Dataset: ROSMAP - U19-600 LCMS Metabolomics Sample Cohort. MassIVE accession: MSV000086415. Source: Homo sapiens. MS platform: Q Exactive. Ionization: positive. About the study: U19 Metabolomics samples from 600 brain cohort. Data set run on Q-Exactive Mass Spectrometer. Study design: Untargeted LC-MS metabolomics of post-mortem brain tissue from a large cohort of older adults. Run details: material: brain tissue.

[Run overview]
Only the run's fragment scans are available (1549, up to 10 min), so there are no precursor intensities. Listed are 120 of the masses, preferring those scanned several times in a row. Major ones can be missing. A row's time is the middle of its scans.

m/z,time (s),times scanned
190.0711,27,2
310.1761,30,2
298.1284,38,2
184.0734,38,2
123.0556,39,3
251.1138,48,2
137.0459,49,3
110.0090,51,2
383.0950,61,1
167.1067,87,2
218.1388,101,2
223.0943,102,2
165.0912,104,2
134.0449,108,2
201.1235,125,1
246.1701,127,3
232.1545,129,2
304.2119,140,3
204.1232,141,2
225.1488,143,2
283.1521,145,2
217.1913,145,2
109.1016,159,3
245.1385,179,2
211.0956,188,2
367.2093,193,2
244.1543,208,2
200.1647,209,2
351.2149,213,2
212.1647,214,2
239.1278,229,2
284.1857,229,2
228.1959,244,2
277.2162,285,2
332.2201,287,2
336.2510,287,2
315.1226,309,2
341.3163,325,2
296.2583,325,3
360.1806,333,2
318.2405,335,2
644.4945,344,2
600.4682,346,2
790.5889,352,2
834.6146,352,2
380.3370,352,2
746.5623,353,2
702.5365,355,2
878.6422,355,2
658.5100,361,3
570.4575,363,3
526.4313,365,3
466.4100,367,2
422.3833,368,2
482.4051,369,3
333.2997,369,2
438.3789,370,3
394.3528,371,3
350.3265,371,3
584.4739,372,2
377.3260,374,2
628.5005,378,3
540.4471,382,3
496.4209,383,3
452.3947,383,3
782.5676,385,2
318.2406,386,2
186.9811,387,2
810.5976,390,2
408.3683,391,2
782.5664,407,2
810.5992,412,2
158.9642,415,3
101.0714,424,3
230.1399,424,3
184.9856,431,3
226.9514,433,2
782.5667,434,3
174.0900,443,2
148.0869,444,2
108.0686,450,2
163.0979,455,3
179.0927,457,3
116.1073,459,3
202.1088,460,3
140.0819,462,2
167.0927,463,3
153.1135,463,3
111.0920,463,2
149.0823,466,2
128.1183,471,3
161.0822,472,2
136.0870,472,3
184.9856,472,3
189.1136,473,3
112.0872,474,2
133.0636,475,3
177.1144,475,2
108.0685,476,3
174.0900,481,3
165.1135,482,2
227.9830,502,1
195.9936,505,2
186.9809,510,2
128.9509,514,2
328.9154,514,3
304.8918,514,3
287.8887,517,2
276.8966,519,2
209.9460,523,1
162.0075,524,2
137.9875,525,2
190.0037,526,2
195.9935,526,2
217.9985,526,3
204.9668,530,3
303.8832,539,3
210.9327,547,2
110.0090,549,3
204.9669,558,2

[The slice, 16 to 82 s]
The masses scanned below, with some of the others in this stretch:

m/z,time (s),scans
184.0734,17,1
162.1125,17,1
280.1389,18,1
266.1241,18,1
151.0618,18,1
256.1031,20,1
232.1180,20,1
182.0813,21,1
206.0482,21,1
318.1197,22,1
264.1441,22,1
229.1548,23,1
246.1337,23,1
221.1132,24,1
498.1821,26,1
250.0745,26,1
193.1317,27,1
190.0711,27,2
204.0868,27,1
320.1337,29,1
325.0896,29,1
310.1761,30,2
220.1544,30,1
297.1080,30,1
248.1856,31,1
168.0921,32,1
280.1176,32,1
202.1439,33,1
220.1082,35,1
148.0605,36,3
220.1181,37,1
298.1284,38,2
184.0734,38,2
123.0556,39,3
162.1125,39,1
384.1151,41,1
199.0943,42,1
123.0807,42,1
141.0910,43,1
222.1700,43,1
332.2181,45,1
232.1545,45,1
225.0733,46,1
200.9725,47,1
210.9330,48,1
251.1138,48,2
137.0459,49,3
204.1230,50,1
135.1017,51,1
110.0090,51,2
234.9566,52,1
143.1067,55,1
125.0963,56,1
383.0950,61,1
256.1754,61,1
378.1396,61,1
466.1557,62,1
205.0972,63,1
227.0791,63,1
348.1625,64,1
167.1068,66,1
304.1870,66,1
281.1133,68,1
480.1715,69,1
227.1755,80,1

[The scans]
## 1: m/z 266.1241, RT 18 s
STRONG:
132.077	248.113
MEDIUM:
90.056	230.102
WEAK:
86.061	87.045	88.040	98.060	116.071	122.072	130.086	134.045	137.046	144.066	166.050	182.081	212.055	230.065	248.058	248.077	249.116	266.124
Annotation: C10H20NO7+; most likely C10H19NO7 as [M+H]+. No structure assigned. A better scan would help confirm this. Estimated probability 0.85.
Candidates for C10H19NO7 [M+H]+, with the chance of each:
- 1-[(3-carboxypropyl)amino]-1-deoxy-fructofuranose, O=C(O)CCCNCC1(O)OC(CO)C(O)C1O (0.11)
- O=CC(NCCCC(=O)O)C(O)C(O)C(O)CO (in silico) (0.04)
- O=C(O)CCCNCC(=O)C(O)C(O)C(O)CO (0.03)
- not listed (0.82)
Peaks:
- 266.124: C10H20NO7+ precursor
- 248.113: C10H18NO6+ loss of H2O
- 230.102: C10H16NO5+ loss of 2 H2O
- 182.081: C9H12NO3+
- 166.050: C8H8NO3+
- 144.066: C6H10NO3+
- 134.045: C4H8NO4+
- 130.086: C6H12NO2+
- 116.071: C5H10NO2+
- 98.060: C5H8NO+
- 90.056: C3H8NO2+
- 87.045: C4H7O2+
- 86.061: C4H8NO+

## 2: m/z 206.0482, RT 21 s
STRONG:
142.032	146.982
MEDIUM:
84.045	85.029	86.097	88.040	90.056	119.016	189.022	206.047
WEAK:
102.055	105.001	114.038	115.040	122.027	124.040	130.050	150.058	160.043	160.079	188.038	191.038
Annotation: Best ion formula, uncertain: C7H12NO4S+. This ion alone may not settle the call. Estimated probability 0.75.
Peaks:
- 206.047: C7H12NO4S+ precursor
- 189.022: C7H9O4S+ loss of NH3
- 188.038: C7H10NO3S+ loss of H2O
- 160.043: C6H10NO2S+ loss of CH2O2
- 150.058: C5H12NO2S+ loss of C2O2
- 142.032: C6H8NOS+ loss of CH2O2 + H2O
- 130.050: C5H8NO3+ loss of C2H4OS
- 124.040: C6H6NO2+
- 122.027: C3H8NO2S+ loss of C4H4O2
- 119.016: C4H7O2S+ loss of C3H5NO2
- 115.040: C5H7O3+ loss of C2H5NOS
- 114.038: C5H8NS+ loss of C2H4O4
- 105.001: C3H5O2S+
- 102.055: C4H8NO2+
- 90.056: C3H8NO2+
- 88.040: C3H6NO2+
- 86.097: C5H12N+
- 85.029: C4H5O2+
- 84.045: C4H6NO+

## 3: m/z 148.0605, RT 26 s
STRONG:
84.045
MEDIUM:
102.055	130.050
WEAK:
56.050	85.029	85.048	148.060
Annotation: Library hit: glutamic acid; C5H9NO4; [M+H]+; NC(CCC(=O)O)C(=O)O. Belongs to Organic acids and derivatives / Carboxylic acids and derivatives.
Peaks:
- 148.060: C5H10NO4+ precursor
- 130.050: C5H8NO3+ loss of H2O
- 102.055: C4H8NO2+ loss of CH2O2
- 85.029: C4H5O2+ loss of CH5NO2
- 84.045: C4H6NO+ loss of CH2O2 + H2O
- 56.050: C3H6N+ loss of C2H4O4

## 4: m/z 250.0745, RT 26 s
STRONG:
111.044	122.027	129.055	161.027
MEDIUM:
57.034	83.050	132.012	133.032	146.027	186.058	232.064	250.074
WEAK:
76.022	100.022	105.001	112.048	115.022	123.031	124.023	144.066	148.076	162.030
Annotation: C9H16NO5S+; most likely C9H15NO5S as [M+H]+. No structure assigned. Estimated probability 0.96. Likely class: Carboxylic acids and derivatives.
Candidates for C9H15NO5S [M+H]+, with the chance of each:
- CCC(=O)CC(SCC(N)C(=O)O)C(=O)O (in silico) (0.12)
- not listed (0.88)
Peaks:
- 250.074: C9H16NO5S+ precursor
- 232.064: C9H14NO4S+ loss of H2O
- 186.058: C8H12NO2S+ loss of CH2O2 + H2O
- 161.027: C6H9O3S+ loss of C3H7NO2
- 148.076: C9H10NO+
- 146.027: C5H8NO2S+
- 144.066: C6H10NO3+
- 133.032: C5H9O2S+
- 132.012: C4H6NO2S+
- 129.055: C6H9O3+
- 122.027: C3H8NO2S+
- 115.022: C5H7OS+
- 111.044: C6H7O2+
- 105.001: C3H5O2S+
- 100.022: C4H6NS+
- 83.050: C5H7O+
- 76.022: C2H6NS+
- 57.034: C3H5O+

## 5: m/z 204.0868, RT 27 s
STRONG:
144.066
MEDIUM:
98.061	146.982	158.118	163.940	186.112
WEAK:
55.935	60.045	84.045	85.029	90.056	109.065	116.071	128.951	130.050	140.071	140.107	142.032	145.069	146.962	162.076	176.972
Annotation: C8H14NO5+; most likely C8H13NO5 as [M+H]+. No structure assigned. Estimated probability 0.94. Likely class: Carboxylic acids and derivatives.
Candidates for C8H13NO5 [M+H]+, with the chance of each:
- N2-Acetyl-aminoadipate, CC(=O)NC(CCCC(=O)O)C(=O)O (0.32)
- not listed (0.68)
Peaks:
- 162.076: C6H12NO4+ loss of C2H2O
- 144.066: C6H10NO3+ loss of C2H4O2
- 140.071: C7H10NO2+ loss of CH2O2 + H2O
- 130.050: C5H8NO3+ loss of C3H6O2
- 116.071: C5H10NO2+ loss of C3H4O3
- 109.065: C7H9O+ loss of CH5NO4
- 98.061: C5H8NO+
- 90.056: C3H8NO2+
- 85.029: C4H5O2+
- 84.045: C4H6NO+
- 60.045: C2H6NO+

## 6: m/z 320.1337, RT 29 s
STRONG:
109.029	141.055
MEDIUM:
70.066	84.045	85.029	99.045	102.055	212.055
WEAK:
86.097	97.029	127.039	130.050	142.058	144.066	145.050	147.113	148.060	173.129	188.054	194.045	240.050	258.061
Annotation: The ion is C13H22NO8+. Estimated probability 1.00. Likely class: Organooxygen compounds.
Peaks:
- 258.061: C10H12NO7+
- 240.050: C10H10NO6+
- 145.050: C6H9O4+
- 141.055: C7H9O3+
- 127.039: C6H7O3+
- 109.029: C6H5O2+
- 99.045: C5H7O2+
- 97.029: C5H5O2+
- 85.029: C4H5O2+

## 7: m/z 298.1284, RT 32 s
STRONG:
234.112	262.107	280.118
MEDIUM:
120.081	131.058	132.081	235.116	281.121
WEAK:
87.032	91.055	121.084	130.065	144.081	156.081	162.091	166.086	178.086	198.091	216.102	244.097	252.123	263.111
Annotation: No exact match. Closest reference: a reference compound, O=CC(NC(Cc1ccccc1)C(=O)O)C(O)C(O)C(O)CO ([M+H]+ 328.1391), shifted by -30.0106 (-CH2O). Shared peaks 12, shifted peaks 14. Ion C14H20NO6+, neutral C14H19NO6. The link is tentative.
Peaks:
- 280.118: C14H18NO5+ loss of H2O
- 262.107: C14H16NO4+ loss of 2 H2O
- 252.123: C13H18NO4+ loss of CH2O2
- 244.097: C14H14NO3+ loss of 3 H2O
- 234.112: C13H16NO3+ loss of CH2O2 + H2O
- 216.102: C13H14NO2+
- 198.091: C13H12NO+
- 178.086: C10H12NO2+
- 166.086: C9H12NO2+
- 162.091: C10H12NO+
- 156.081: C11H10N+
- 144.081: C10H10N+
- 132.081: C9H10N+
- 130.065: C9H8N+
- 120.081: C8H10N+
- 91.055: C7H7+

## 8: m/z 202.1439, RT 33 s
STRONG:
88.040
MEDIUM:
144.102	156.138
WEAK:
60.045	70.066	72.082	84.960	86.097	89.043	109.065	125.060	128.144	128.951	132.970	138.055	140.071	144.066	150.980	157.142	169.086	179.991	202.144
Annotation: C10H20NO3+; most likely C10H19NO3 as [M+H]+. No structure assigned. Estimated probability 0.95. Likely class: Carboxylic acids and derivatives.
Candidates for C10H19NO3 [M+H]+, with the chance of each:
- CC(=O)CCNC(CC(C)C)C(=O)O (in silico) (0.17)
- not listed (0.83)
Peaks:
- 202.144: C10H20NO3+ precursor
- 156.138: C9H18NO+ loss of CH2O2
- 144.102: C7H14NO2+ loss of C3H6O
- 144.066: C6H10NO3+ loss of C4H10
- 140.071: C7H10NO2+
- 128.144: C8H18N+ loss of C2H2O3
- 125.060: C7H9O2+
- 109.065: C7H9O+
- 88.040: C3H6NO2+
- 86.097: C5H12N+
- 72.082: C4H10N+
- 70.066: C4H8N+
- 60.045: C2H6NO+

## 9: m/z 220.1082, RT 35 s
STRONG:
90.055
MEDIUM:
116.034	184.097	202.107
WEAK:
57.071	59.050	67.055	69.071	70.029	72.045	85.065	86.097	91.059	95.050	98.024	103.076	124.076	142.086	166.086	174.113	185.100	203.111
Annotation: C11H14N3O2+; most likely C11H13N3O2 as [M+H]+. No structure assigned. Estimated probability 0.77.
Peaks:
- 142.086: C7H12NO2+ loss of C4H2N2
- 124.076: C7H10NO+ loss of C4H4N2O
- 103.076: C5H11O2+
- 98.024: C4H4NO2+
- 90.055: C3H8NO2+
- 85.065: C5H9O+
- 72.045: C3H6NO+

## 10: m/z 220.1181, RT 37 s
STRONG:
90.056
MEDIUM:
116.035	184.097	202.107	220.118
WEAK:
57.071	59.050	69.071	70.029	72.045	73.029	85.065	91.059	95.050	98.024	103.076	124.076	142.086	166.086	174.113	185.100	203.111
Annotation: pantothenic acid, C9H17NO5, [M+H]+, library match (level 2). SMILES CC(C)(CO)C(O)C(=O)NCCC(=O)O. Compound class: Organooxygen compounds.
Peaks:
- 220.118: C9H18NO5+ precursor
- 202.107: C9H16NO4+ loss of H2O
- 184.097: C9H14NO3+ loss of 2 H2O
- 174.113: C8H16NO3+ loss of CH2O2
- 166.086: C9H12NO2+ loss of 3 H2O
- 142.086: C7H12NO2+ loss of C2H6O3
- 124.076: C7H10NO+
- 116.035: C4H6NO3+
- 103.076: C5H11O2+
- 98.024: C4H4NO2+
- 95.050: C6H7O+
- 90.056: C3H8NO2+
- 85.065: C5H9O+
- 73.029: C3H5O2+
- 72.045: C3H6NO+
- 70.029: C3H4NO+
- 69.071: C5H9+
- 59.050: C3H7O+
- 57.071: C4H9+

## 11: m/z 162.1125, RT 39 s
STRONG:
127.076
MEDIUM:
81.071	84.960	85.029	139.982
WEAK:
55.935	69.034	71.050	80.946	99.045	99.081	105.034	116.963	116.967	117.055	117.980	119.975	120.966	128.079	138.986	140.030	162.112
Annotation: C7H16NO3+; most likely C7H12O3 as [M+NH4]+. No structure assigned. Estimated probability 0.93.
Candidates for C7H12O3 [M+NH4]+, with the chance of each:
- 3-Butyrl propionic acid, CCCC(=O)CCC(=O)O (0.14)
- not listed (0.86)
Peaks:
- 162.112: C7H16NO3+ precursor
- 127.076: C7H11O2+ loss of H2O + NH3
- 117.055: C5H9O3+ loss of C2H7N
- 99.081: C6H11O+ loss of CH5NO2
- 85.029: C4H5O2+
- 81.071: C6H9+

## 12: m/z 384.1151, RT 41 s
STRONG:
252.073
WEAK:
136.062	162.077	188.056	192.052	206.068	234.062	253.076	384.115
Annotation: [M+H]+ of S-N6-succinyladenosine (C14H17N5O8); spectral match. O=C(O)CC(Nc1ncnc2c1ncn2C1OC(CO)C(O)C1O)C(=O)O. Belongs to Nucleosides, nucleotides, and analogues > Purine nucleosides.
Peaks:
- 384.115: C14H18N5O8+ precursor
- 206.068: C8H8N5O2+
- 136.062: C5H6N5+ protonated adenine

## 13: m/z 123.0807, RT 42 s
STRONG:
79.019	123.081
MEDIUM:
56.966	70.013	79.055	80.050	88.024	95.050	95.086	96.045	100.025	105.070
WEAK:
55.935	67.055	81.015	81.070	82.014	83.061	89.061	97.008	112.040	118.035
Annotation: C8H11O+; most likely C8H10O as [M+H]+. No structure assigned. Estimated probability 0.94.
Peaks:
- 123.081: C8H11O+ precursor
- 105.070: C8H9+ loss of H2O
- 95.086: C7H11+ loss of CO
- 95.050: C6H7O+ loss of C2H4
- 81.070: C6H9+ loss of C2H2O
- 79.055: C6H7+ loss of C2H4O
- 79.019: C5H3O+ loss of C3H8
- 67.055: C5H7+ loss of C3H4O

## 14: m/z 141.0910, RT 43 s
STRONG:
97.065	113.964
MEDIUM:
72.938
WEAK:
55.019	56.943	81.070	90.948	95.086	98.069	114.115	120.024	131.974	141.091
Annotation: The ion is C8H13O2+. Estimated probability 1.00.
Candidates for C8H12O2 [M+H]+, with the chance of each:
- ethenyl hex-2-enoate, C=COC(=O)C=CCCC (0.23)
- 6-ethenoxyhex-1-en-3-one, C=COCCCC(=O)C=C (0.07)
- CCCC=CC(=O)CC=O (in silico) (0.05)
- 5-oxooct-6-enal, CC=CC(=O)CCCC=O (0.04)
- ethenyl 4-methylpent-2-enoate, C=COC(=O)C=CC(C)C (0.04)
- not listed (0.57)
Peaks:
- 141.091: C8H13O2+ precursor
- 97.065: C6H9O+ loss of C2H4O
- 55.019: C3H3O+ loss of C5H10O

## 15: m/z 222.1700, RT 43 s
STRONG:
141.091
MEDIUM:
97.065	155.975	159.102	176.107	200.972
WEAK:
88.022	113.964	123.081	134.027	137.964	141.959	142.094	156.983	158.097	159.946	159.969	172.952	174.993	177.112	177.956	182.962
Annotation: C10H24NO4+; most likely C10H20O4 as [M+NH4]+. No structure assigned. Estimated probability 0.98.
Peaks:
- 159.102: C8H15O3+
- 141.091: C8H13O2+
- 97.065: C6H9O+

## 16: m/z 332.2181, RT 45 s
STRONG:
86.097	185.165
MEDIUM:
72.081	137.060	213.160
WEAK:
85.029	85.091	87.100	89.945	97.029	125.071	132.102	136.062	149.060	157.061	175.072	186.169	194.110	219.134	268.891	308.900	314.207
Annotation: C15H30N3O5+; most likely C15H29N3O5 as [M+H]+. No structure assigned. Estimated probability 0.95.
Candidates for C15H29N3O5 [M+H]+, with the chance of each:
- Leu-Val-Thr, CC(C)CC(N)C(=O)NC(C(=O)NC(C(=O)O)C(C)O)C(C)C (0.08)
- Ile-Val-Thr, CCC(C)C(N)C(=O)NC(C(=O)NC(C(=O)O)C(C)O)C(C)C (0.03)
- not listed (0.89)
Peaks:
- 213.160: C11H21N2O2+
- 185.165: C10H21N2O+
- 149.060: C9H9O2+
- 137.060: C8H9O2+
- 86.097: C5H12N+
- 72.081: C4H10N+

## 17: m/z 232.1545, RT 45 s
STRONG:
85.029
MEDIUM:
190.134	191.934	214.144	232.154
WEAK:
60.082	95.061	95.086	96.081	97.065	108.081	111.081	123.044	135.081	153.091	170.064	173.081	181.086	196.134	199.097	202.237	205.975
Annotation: Level 3: CAR 4:0 | C11H21NO4 | [M+H]+.
Peaks:
- 232.154: C11H22NO4+ precursor
- 214.144: C11H20NO3+ loss of H2O
- 196.134: C11H18NO2+ loss of 2 H2O
- 173.081: C8H13O4+ loss of C3H9N
- 153.091: C9H13O2+
- 135.081: C9H11O+
- 123.044: C7H7O2+
- 111.081: C7H11O+
- 108.081: C7H10N+
- 97.065: C6H9O+
- 96.081: C6H10N+
- 95.086: C7H11+
- 85.029: C4H5O2+
- 60.082: C3H10N+

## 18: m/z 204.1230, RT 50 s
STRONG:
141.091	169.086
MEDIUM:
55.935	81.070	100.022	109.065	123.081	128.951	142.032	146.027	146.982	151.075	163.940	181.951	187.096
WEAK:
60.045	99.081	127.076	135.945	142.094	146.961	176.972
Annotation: C9H18NO4+; most likely C9H14O4 as [M+NH4]+. No structure assigned. Estimated probability 0.96.
Candidates for C9H14O4 [M+NH4]+, with the chance of each:
- 1,1-Cyclopentanediacetic acid, O=C(O)CC1(CC(=O)O)CCCC1 (0.16)
- 3-(2,2-dimethyl-5-oxooxolan-3-yl)propanoic acid, CC1(C)OC(=O)CC1CCC(=O)O (0.04)
- not listed (0.80)
Peaks:
- 187.096: C9H15O4+ loss of NH3
- 169.086: C9H13O3+ loss of H2O + NH3
- 151.075: C9H11O2+ loss of 2 H2O + NH3
- 141.091: C8H13O2+ loss of CH5NO2
- 127.076: C7H11O2+ loss of C2H7NO2
- 123.081: C8H11O+
- 109.065: C7H9O+
- 99.081: C6H11O+
- 81.070: C6H9+

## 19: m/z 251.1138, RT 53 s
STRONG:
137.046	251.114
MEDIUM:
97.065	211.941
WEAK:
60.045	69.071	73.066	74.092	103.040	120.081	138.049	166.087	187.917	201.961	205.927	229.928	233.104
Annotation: C11H15N4O3+; most likely C11H14N4O3 as [M+H]+. No structure assigned. Estimated probability 0.92.
Candidates for C11H14N4O3 [M+H]+, with the chance of each:
- O=C(O)CCCCCn1cnc2c(=O)[nH]cnc21 (in silico) (0.18)
- Aristeromycin M, CC1CC(n2cnc3c(=O)[nH]cnc32)C(O)C1O (0.06)
- not listed (0.76)
Peaks:
- 251.114: C11H15N4O3+ precursor
- 233.104: C11H13N4O2+ loss of H2O
- 166.087: C9H12NO2+ loss of C2H3N3O
- 137.046: C5H5N4O+
- 120.081: C8H10N+
- 103.040: C4H7O3+
- 97.065: C6H9O+
- 73.066: C4H9O+
- 69.071: C5H9+
- 60.045: C2H6NO+

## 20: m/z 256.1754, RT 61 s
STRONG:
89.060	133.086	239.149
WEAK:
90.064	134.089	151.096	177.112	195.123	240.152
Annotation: C10H22O6, [M+NH4]+: pentaethylene glycol or an isomer (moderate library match). OCCOCCOCCOCCOCCO.
Peaks:
- 177.112: C8H17O4+
- 133.086: C6H13O3+
- 89.060: C4H9O2+

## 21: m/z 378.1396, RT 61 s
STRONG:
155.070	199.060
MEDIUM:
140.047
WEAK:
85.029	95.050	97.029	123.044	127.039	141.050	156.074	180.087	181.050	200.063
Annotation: [M+NH4]+ of C15H20O10: Glucosyringic acid, COc1cc(C(=O)O)cc(OC)c1OC1OC(CO)C(O)C(O)C1O, or an isomer much like it. Estimated probability 0.94. Likely class: Tannins.
Candidates for C15H20O10 [M+NH4]+, with the chance of each:
- Glucosyringic acid, COc1cc(C(=O)O)cc(OC)c1OC1OC(CO)C(O)C(O)C1O (0.40)
- Benzoic acid + 1O, 2MeO, O-Hex, COc1cc(C(=O)OC2OC(CO)C(O)C(O)C2O)cc(OC)c1O (0.12)
- not listed (0.48)
Peaks:
- 199.060: C9H11O5+
- 181.050: C9H9O4+
- 180.087: C6H14NO5+
- 155.070: C8H11O3+
- 140.047: C7H8O3+•
- 127.039: C6H7O3+
- 123.044: C7H7O2+
- 95.050: C6H7O+
- 85.029: C4H5O2+

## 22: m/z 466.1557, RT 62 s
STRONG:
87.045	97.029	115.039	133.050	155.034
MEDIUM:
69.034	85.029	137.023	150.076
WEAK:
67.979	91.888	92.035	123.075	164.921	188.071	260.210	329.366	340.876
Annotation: The ion is C18H28NO13+. Estimated probability 1.00.
Peaks:
- 188.071: C11H10NO2+
- 155.034: C7H7O4+
- 150.076: C5H12NO4+
- 137.023: C7H5O3+
- 133.050: C5H9O4+
- 115.039: C5H7O3+
- 97.029: C5H5O2+
- 87.045: C4H7O2+
- 85.029: C4H5O2+
- 69.034: C4H5O+

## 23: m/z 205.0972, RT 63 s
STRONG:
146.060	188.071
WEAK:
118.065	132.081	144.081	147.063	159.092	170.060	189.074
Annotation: [M+H]+ of Tryptophan (C11H12N2O2); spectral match. NC(Cc1c[nH]c2ccccc12)C(=O)O Ambiguous: O=C(O)CNCc1c[nH]c2ccccc12 fits too. Belongs to Organoheterocyclic compounds > Indoles and derivatives.
Peaks:
- 188.071: C11H10NO2+ loss of NH3
- 170.060: C11H8NO+ loss of H2O + NH3
- 159.092: C10H11N2+ loss of CH2O2
- 146.060: C9H8NO+ loss of C2H5NO
- 144.081: C10H10N+ loss of CH3NO2
- 132.081: C9H10N+ loss of C2H3NO2
- 118.065: C8H8N+ loss of C3H5NO2

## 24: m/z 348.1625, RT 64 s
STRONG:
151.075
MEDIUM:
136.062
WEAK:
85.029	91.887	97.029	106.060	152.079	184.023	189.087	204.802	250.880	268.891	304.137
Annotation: Fragments with one fitting formula: 136.062 C5H6N5+, 85.029 C4H5O2+. Commonly read as 136.062 (protonated adenine), though other structures fit. Ranked ion formulas (unconfirmed): C19H26NO3S+ 0.20.

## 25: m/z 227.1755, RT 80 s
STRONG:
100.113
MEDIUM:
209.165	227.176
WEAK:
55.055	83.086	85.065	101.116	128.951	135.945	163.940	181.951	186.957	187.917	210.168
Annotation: Tentatively 1,8-diazacyclotetradecane-2,7-dione, O=C1CCCCC(=O)NCCCCCCN1 (C12H22N2O2, [M+H]+). Estimated probability 0.61.
Candidates for C12H22N2O2 [M+H]+, with the chance of each:
- 1,8-diazacyclotetradecane-2,7-dione, O=C1CCCCC(=O)NCCCCCCN1 (0.61)
- not listed (0.39)
Peaks:
- 227.176: C12H23N2O2+ precursor
- 209.165: C12H21N2O+ loss of H2O
- 100.113: C6H14N+
- 83.086: C6H11+
- 55.055: C4H7+

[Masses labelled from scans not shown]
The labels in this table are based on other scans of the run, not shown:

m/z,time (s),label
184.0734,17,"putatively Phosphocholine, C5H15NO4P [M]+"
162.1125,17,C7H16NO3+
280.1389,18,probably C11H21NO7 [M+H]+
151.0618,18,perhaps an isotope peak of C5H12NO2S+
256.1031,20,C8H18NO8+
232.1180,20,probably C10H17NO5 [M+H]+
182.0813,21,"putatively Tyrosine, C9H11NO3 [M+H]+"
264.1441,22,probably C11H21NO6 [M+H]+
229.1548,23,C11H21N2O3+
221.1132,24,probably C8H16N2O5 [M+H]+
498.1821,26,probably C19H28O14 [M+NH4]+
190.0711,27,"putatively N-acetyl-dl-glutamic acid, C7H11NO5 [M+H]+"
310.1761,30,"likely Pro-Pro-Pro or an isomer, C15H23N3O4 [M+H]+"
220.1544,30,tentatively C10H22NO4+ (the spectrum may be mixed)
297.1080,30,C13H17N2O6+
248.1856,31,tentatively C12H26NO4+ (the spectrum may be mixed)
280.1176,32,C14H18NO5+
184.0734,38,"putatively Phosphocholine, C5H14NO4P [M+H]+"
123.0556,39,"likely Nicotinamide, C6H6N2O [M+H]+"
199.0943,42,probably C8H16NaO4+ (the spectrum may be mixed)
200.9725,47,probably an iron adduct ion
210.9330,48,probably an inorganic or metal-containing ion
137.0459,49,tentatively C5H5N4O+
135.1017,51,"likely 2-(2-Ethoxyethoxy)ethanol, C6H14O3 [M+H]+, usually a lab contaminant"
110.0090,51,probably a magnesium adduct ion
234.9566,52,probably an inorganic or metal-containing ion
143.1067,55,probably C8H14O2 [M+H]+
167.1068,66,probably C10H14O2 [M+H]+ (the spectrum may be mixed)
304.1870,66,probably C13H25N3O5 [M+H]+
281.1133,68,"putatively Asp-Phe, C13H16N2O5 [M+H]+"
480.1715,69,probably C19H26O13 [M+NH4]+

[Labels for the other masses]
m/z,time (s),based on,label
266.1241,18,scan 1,probably C10H19NO7 [M+H]+
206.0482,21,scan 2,tentatively C7H12NO4S+
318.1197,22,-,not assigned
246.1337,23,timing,probably [M+H-H2O]+ of the molecule that gives 264.1441 (C11H21NO6)
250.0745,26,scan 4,probably C9H15NO5S [M+H]+
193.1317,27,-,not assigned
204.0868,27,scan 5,probably C8H13NO5 [M+H]+
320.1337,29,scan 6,C13H22NO8+
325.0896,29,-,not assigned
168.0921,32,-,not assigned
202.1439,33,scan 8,probably C10H19NO3 [M+H]+
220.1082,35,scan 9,probably C11H13N3O2 [M+H]+
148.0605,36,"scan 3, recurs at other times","putatively glutamic acid, C5H9NO4 [M+H]+ (perhaps background, or a peak's tail)"
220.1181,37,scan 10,"putatively pantothenic acid, C9H17NO5 [M+H]+"
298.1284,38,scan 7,probably C14H19NO6 [M+H]+
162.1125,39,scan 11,probably C7H12O3 [M+NH4]+
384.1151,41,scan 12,"putatively S-N6-succinyladenosine, C14H17N5O8 [M+H]+"
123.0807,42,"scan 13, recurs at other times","probably C8H10O [M+H]+ (perhaps background, or a peak's tail)"
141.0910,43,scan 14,C8H13O2+
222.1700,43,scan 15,probably C10H20O4 [M+NH4]+
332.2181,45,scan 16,probably C15H29N3O5 [M+H]+
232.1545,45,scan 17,"CAR 4:0, C11H21NO4 [M+H]+"
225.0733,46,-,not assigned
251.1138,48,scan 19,probably C11H14N4O3 [M+H]+
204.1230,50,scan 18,probably C9H14O4 [M+NH4]+
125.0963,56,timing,probably [M+H-H2O]+ of the molecule that gives 143.1067 (C8H14O2)
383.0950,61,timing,probably [M+Na]+ of the molecule that gives 378.1396 (Glucosyringic acid or an isomer)
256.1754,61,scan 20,"tentatively pentaethylene glycol or an isomer, C10H22O6 [M+NH4]+, usually a lab contaminant"
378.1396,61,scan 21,"Glucosyringic acid or an isomer, C15H20O10 [M+NH4]+"
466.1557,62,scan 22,C18H28NO13+
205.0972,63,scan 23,"putatively Tryptophan or an isomer, C11H12N2O2 [M+H]+"
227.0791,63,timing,probably [M+Na]+ of the molecule that gives 205.0972 (putatively Tryptophan or an isomer)
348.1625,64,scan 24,not assigned
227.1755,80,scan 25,"tentatively 1,8-diazacyclotetradecane-2,7-dione, C12H22N2O2 [M+H]+, usually a lab contaminant"

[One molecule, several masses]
- At 22 s, 2 masses probably come from one molecule, C11H21NO6: 264.1441 [M+H]+ and 246.1337 [M+H-H2O]+.
- At 55 s, 2 masses probably come from one molecule, C8H14O2: 143.1067 [M+H]+ and 125.0963 [M+H-H2O]+.
- At 61 s, 2 masses probably come from one molecule, Glucosyringic acid or an isomer (C15H20O10): 378.1396 [M+NH4]+ and 383.0950 [M+Na]+.
- At 63 s, 2 masses probably come from one molecule, putatively Tryptophan or an isomer (C11H12N2O2): 205.0972 [M+H]+ and 227.0791 [M+Na]+.